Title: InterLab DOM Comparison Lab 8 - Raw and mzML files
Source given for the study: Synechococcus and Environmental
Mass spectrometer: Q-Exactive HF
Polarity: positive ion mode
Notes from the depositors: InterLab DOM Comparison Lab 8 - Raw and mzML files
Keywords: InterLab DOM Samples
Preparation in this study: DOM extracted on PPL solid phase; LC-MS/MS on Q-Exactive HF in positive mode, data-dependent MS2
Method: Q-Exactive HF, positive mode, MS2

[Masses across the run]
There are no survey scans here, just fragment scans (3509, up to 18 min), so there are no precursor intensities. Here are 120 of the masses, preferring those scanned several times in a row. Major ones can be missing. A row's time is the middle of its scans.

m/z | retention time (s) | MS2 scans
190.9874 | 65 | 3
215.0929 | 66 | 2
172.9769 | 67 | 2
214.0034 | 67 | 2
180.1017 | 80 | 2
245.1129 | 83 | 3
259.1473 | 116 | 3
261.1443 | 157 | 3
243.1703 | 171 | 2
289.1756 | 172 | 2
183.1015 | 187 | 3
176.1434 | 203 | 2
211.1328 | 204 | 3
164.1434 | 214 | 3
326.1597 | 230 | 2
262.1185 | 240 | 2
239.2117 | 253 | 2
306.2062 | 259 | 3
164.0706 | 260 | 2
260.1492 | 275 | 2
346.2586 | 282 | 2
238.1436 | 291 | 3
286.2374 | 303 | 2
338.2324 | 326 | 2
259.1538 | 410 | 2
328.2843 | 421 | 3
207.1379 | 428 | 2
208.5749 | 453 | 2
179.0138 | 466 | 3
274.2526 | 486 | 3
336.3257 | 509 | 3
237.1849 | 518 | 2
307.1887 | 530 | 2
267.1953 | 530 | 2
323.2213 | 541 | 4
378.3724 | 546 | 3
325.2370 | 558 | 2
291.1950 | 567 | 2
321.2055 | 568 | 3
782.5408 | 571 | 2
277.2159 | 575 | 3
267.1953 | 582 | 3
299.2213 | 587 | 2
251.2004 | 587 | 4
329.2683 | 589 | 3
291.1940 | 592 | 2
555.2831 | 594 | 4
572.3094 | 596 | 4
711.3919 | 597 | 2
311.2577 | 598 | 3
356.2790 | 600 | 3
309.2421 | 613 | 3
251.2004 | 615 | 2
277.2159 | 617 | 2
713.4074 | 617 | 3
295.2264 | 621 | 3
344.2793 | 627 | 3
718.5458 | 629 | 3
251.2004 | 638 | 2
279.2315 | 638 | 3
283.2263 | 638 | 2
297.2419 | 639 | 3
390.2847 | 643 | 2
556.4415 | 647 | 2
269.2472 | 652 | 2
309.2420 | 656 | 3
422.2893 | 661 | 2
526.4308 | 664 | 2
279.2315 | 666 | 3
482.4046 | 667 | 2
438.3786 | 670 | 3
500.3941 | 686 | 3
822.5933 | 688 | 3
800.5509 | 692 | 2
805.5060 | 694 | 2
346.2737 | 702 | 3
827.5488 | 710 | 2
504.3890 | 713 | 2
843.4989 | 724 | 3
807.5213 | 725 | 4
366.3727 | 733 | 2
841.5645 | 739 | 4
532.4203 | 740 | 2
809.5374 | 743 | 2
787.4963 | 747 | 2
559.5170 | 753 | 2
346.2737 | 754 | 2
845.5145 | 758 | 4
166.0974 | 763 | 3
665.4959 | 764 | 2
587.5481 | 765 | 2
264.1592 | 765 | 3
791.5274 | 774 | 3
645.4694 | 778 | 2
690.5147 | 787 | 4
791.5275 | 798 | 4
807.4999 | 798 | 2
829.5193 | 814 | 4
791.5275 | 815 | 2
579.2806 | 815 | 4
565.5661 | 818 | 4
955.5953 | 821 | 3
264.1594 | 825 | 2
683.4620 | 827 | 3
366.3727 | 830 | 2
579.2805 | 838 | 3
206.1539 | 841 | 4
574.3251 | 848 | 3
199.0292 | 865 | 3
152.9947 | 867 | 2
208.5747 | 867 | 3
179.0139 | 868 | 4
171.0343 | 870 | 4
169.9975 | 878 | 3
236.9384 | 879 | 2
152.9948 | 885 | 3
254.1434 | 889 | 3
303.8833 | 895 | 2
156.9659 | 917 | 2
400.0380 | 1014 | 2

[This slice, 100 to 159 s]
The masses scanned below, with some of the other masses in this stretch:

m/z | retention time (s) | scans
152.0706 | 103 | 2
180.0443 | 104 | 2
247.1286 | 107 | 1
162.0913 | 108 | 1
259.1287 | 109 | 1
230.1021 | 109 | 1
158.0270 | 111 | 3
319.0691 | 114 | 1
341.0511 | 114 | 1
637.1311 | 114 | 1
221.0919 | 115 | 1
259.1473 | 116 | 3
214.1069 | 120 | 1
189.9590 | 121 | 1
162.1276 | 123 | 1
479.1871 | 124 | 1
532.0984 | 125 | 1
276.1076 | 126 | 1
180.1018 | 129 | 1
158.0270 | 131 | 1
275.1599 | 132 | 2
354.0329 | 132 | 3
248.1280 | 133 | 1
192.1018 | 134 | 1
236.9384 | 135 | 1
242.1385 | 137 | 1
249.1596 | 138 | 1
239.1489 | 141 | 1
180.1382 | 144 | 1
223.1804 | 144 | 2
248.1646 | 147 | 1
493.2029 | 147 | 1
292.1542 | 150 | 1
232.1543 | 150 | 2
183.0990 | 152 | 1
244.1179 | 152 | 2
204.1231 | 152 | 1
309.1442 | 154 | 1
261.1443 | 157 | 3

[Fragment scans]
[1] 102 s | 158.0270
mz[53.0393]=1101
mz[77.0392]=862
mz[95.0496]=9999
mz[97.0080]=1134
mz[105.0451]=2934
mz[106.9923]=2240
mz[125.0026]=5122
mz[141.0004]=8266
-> Composition C6H8NO2S+; not identified further. Likely class: Benzene and substituted derivatives.
Assigned peaks: 53.0393: C4H5+ (C2H3NO2S lost) | 77.0392: C6H5+ (H3NO2S lost) | 95.0496: C6H7O+ (HNOS lost) | 141.0004: C6H5O2S+ (NH3 lost)

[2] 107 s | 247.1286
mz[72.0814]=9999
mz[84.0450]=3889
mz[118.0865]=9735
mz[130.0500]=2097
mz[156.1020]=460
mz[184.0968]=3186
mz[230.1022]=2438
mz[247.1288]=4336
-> Likely gamma-glutamylvaline, CC(C)C(NC(=O)CCC(N)C(=O)O)C(=O)O (C10H18N2O5, [M+H]+). Likely class: Carboxylic acids and derivatives.
Assigned peaks: 72.0814: C4H10N+ valine immonium | 84.0450: C4H6NO+ (C6H13NO4 lost) | 118.0865: C5H12NO2+ (*NC(C(=O)O)C(C)C) | 130.0500: C5H8NO3+ (*C(=O)CCC(N)C(=O)O) | 156.1020: C8H14NO2+ (C2H5NO3 lost) | 184.0968: C9H14NO3+ (CH5NO2 lost) | 230.1022: C10H16NO5+ (NH3 lost) | 247.1288: C10H19N2O5+ (precursor)
Ranked candidates for C10H18N2O5 [M+H]+: 0.71 gamma-glutamylvaline, CC(C)C(NC(=O)CCC(N)C(=O)O)C(=O)O | 0.04 2-amino-5-[[(1S)-1-carboxybutyl]amino]-5-oxopentanoic acid, CCCC(NC(=O)CCC(N)C(=O)O)C(=O)O | 0.25 other

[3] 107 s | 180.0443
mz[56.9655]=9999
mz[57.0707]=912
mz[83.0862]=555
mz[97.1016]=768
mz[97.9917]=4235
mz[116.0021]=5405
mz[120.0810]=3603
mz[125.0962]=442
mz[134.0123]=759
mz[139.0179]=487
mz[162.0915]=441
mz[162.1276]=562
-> Probably not a sample metabolite as such: calcium adduct ion, CaC6H10N3O+.

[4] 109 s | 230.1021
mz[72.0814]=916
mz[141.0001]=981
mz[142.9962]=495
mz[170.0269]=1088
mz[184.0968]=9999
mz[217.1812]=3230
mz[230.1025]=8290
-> Elutes with scan 2, and the two masses fit one molecule, C10H18N2O5, as [M+H]+ there and [M+H-NH3]+ here. The ion is then C10H16NO5+.
Assigned peaks: 72.0814: C4H10N+ (C6H6O5 lost) | 184.0968: C9H14NO3+ (CH2O2 lost) | 230.1025: C10H16NO5+ (precursor)

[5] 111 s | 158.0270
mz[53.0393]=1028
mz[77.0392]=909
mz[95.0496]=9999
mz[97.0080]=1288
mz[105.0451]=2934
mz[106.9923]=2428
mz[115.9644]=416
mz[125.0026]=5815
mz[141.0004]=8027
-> Composition C6H8NO2S+; not identified further. Likely class: Benzene and substituted derivatives.
Assigned peaks: 53.0393: C4H5+ (C2H3NO2S lost) | 77.0392: C6H5+ (H3NO2S lost) | 95.0496: C6H7O+ (HNOS lost) | 141.0004: C6H5O2S+ (NH3 lost)

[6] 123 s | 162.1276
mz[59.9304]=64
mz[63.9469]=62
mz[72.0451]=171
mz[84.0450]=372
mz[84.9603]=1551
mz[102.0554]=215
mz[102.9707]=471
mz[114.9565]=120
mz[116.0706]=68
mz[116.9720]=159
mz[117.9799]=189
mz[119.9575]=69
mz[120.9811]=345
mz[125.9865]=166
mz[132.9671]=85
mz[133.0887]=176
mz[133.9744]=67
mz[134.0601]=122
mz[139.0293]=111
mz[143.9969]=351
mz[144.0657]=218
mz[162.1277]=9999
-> Composition C11H16N+; not identified further. May be an in-source fragment.

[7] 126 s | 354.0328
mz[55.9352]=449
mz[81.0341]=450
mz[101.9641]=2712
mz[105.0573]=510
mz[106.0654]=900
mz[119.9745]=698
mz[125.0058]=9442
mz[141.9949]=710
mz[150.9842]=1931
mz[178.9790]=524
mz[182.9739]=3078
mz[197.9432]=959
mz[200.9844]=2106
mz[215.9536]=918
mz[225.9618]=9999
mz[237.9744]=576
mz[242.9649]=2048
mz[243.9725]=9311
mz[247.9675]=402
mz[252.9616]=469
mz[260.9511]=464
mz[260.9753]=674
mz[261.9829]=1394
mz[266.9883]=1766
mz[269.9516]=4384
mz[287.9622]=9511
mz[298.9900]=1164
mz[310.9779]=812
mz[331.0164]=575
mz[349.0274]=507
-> Likely inorganic or metal-containing ion.

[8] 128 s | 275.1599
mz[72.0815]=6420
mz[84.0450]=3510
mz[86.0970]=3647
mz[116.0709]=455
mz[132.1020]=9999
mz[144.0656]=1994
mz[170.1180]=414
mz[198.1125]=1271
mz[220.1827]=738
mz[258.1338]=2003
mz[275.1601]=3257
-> Ion C12H23N2O5+, likely [M+H]+ of C12H22N2O5; structure open. Likely class: Carboxylic acids and derivatives.
Assigned peaks: 72.0815: C4H10N+ | 84.0450: C4H6NO+ (C8H17NO4 lost) | 86.0970: C5H12N+ (C7H11NO5 lost) | 116.0709: C5H10NO2+ (C7H13NO3 lost) | 132.1020: C6H14NO2+ (C6H9NO3 lost) | 144.0656: C6H10NO3+ (C6H13NO2 lost) | 170.1180: C9H16NO2+ (C3H7NO3 lost) | 198.1125: C10H16NO3+ (C2H7NO2 lost) | 258.1338: C12H20NO5+ (NH3 lost) | 275.1601: C12H23N2O5+ (precursor)
Ranked candidates for C12H22N2O5 [M+H]+: 0.14 COC(=O)C(N)CCC(=O)NC(C(=O)OC)C(C)C (in silico) | 0.86 other

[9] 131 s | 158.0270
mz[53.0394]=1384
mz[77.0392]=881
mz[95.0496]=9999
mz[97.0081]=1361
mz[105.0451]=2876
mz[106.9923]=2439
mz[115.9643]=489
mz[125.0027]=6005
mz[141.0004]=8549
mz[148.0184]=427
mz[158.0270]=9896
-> Composition C6H8NO2S+; not identified further. Likely class: Benzene and substituted derivatives.
Assigned peaks: 53.0394: C4H5+ (C2H3NO2S lost) | 77.0392: C6H5+ (H3NO2S lost) | 95.0496: C6H7O+ (HNOS lost) | 141.0004: C6H5O2S+ (NH3 lost) | 158.0270: C6H8NO2S+ (precursor)

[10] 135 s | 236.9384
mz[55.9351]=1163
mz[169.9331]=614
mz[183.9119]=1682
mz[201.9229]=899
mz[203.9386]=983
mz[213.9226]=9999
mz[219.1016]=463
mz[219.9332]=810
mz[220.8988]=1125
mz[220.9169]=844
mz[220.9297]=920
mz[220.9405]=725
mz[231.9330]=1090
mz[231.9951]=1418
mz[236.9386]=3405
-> Likely inorganic or metal-containing ion.

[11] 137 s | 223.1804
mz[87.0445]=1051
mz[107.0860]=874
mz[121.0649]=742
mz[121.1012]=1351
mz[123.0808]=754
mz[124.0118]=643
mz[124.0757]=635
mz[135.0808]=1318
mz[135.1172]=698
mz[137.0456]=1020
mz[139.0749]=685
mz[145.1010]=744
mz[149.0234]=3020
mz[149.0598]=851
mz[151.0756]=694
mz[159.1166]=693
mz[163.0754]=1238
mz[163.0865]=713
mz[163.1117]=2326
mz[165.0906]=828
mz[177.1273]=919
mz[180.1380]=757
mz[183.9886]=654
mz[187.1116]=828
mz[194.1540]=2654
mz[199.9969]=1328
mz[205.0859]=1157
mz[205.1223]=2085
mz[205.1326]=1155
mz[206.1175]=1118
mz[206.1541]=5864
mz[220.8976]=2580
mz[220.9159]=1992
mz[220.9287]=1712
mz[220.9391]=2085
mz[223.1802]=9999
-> Ion C13H23N2O+, likely [M+H]+ of C13H22N2O; structure open.

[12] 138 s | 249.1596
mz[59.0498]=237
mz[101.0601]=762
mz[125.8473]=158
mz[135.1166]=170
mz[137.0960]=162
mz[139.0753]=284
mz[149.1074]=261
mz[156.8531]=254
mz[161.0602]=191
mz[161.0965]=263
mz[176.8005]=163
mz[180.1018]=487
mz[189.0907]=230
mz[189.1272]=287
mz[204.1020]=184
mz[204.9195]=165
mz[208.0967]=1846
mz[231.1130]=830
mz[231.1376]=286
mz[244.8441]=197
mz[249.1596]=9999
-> Best ion formula, uncertain: C14H21N2O2+. Another ion of the same compound would help confirm this.

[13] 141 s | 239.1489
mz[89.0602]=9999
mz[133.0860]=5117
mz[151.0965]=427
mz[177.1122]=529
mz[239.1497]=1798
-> Likely pentaethylene glycol, OCCOCCOCCOCCOCCO (C10H22O6, [M+H]+). Likely class: Organooxygen compounds.
Assigned peaks: 89.0602: C4H9O2+ (*CCOCCO) | 133.0860: C6H13O3+ (*CCOCCOCCO) | 151.0965: C6H15O4+ (*OCCOCCOCCO) | 177.1122: C8H17O4+ (*CCOCCOCCOCCO) | 239.1497: C10H23O6+ (precursor)
Ranked candidates for C10H22O6 [M+H]+: 0.90 pentaethylene glycol, OCCOCCOCCOCCOCCO | 0.10 other

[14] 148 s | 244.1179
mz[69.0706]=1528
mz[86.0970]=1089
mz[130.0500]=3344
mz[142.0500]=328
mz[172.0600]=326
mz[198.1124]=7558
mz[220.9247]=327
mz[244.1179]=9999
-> Composition C11H18NO5+; not identified further. Likely class: Carboxylic acids and derivatives.
Assigned peaks: 69.0706: C5H9+ (C6H9NO5 lost) | 86.0970: C5H12N+ (C6H6O5 lost) | 130.0500: C5H8NO3+ (C6H10O2 lost) | 142.0500: C6H8NO3+ (C5H10O2 lost) | 172.0600: C7H10NO4+ (C4H8O lost) | 198.1124: C10H16NO3+ (CH2O2 lost) | 244.1179: C11H18NO5+ (precursor)

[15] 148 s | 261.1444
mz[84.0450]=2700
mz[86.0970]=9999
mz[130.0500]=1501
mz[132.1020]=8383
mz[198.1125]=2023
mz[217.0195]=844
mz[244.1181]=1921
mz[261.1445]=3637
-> C11H20N2O5, seen as [M+H]+. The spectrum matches gamma-Glutamylleucine, CC(C)CC(NC(=O)CCC(N)C(=O)O)C(=O)O (MSI level 2). A positional isomer or stereoisomer could give the same spectrum. Compound class: Organic acids and derivatives > Carboxylic acids and derivatives.
Assigned peaks: 84.0450: C4H6NO+ (C7H15NO4 lost) | 86.0970: C5H12N+ (C6H9NO5 lost) | 130.0500: C5H8NO3+ (C6H13NO2 lost) | 132.1020: C6H14NO2+ (C5H7NO3 lost) | 198.1125: C10H16NO3+ (CH5NO2 lost) | 244.1181: C11H18NO5+ (NH3 lost) | 261.1445: C11H21N2O5+ (precursor)

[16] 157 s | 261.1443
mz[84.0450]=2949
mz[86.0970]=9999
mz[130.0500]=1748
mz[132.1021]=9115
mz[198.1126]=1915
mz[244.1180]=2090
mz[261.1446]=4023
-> Level 2: gamma-Glutamylleucine | C11H20N2O5 | [M+H]+ | CC(C)CC(NC(=O)CCC(N)C(=O)O)C(=O)O Stereochemistry is not determined. Belongs to Carboxylic acids and derivatives.
Assigned peaks: 84.0450: C4H6NO+ (C7H15NO4 lost) | 86.0970: C5H12N+ (C6H9NO5 lost) | 130.0500: C5H8NO3+ (C6H13NO2 lost) | 132.1021: C6H14NO2+ (C5H7NO3 lost) | 198.1126: C10H16NO3+ (CH5NO2 lost) | 244.1180: C11H18NO5+ (NH3 lost) | 261.1446: C11H21N2O5+ (precursor)

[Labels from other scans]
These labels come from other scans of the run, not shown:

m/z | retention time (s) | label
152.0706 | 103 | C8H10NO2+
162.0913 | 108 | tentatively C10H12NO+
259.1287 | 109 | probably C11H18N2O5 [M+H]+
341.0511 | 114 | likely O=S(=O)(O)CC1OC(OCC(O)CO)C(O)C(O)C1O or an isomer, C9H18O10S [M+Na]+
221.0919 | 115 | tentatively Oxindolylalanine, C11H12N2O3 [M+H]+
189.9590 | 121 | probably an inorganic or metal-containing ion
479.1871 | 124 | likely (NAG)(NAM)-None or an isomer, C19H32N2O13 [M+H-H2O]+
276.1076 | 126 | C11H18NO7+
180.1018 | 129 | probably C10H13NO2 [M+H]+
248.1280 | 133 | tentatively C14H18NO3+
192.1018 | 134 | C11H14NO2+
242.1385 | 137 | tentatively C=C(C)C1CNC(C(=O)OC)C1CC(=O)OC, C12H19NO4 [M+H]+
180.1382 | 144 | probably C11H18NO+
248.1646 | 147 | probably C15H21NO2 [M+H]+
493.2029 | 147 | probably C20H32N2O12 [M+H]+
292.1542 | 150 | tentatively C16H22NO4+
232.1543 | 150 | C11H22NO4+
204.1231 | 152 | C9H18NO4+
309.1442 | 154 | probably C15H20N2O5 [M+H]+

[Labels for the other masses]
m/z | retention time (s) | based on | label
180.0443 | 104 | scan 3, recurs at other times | probably a calcium adduct ion (perhaps background, or a peak's tail)
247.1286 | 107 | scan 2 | likely gamma-glutamylvaline, C10H18N2O5 [M+H]+
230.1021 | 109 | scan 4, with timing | probably [M+H-NH3]+ of the molecule that gives 247.1286 (likely gamma-glutamylvaline)
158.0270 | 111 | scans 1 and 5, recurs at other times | C6H8NO2S+ (perhaps background, or a peak's tail)
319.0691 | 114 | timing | probably [M+H]+ of the molecule that gives 341.0511 (likely O=S(=O)(O)CC1OC(OCC(O)CO)C(O)C(O)C1O or an isomer)
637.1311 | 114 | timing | probably [2M+H]+ of the molecule that gives 341.0511 (likely O=S(=O)(O)CC1OC(OCC(O)CO)C(O)C(O)C1O or an isomer)
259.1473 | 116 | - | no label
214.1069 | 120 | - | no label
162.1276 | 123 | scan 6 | probably C11H16N+
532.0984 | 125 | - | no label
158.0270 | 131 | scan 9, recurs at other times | C6H8NO2S+ (perhaps background, or a peak's tail)
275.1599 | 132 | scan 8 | probably C12H22N2O5 [M+H]+
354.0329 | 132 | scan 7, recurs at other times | probably an inorganic or metal-containing ion (perhaps background, or a peak's tail)
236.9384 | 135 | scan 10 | probably an inorganic or metal-containing ion
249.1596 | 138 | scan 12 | tentatively C14H21N2O2+
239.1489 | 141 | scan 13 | likely pentaethylene glycol, C10H22O6 [M+H]+, usually a lab contaminant
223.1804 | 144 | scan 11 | probably C13H22N2O [M+H]+
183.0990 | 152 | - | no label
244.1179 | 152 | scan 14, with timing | probably [M+H-NH3]+ of the molecule that gives 261.1443 (putatively gamma-Glutamylleucine or an isomer)
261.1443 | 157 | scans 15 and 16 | putatively gamma-Glutamylleucine or an isomer, C11H20N2O5 [M+H]+

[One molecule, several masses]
- At 107 s, 2 masses probably come from one molecule, likely gamma-glutamylvaline (C10H18N2O5): 247.1286 [M+H]+ and 230.1021 [M+H-NH3]+.
- At 114 s, 3 masses probably come from one molecule, likely O=S(=O)(O)CC1OC(OCC(O)CO)C(O)C(O)C1O or an isomer (C9H18O10S): 341.0511 [M+Na]+, 319.0691 [M+H]+ and 637.1311 [2M+H]+.
- At 157 s, 2 masses probably come from one molecule, putatively gamma-Glutamylleucine or an isomer (C11H20N2O5): 261.1443 [M+H]+ and 244.1179 [M+H-NH3]+.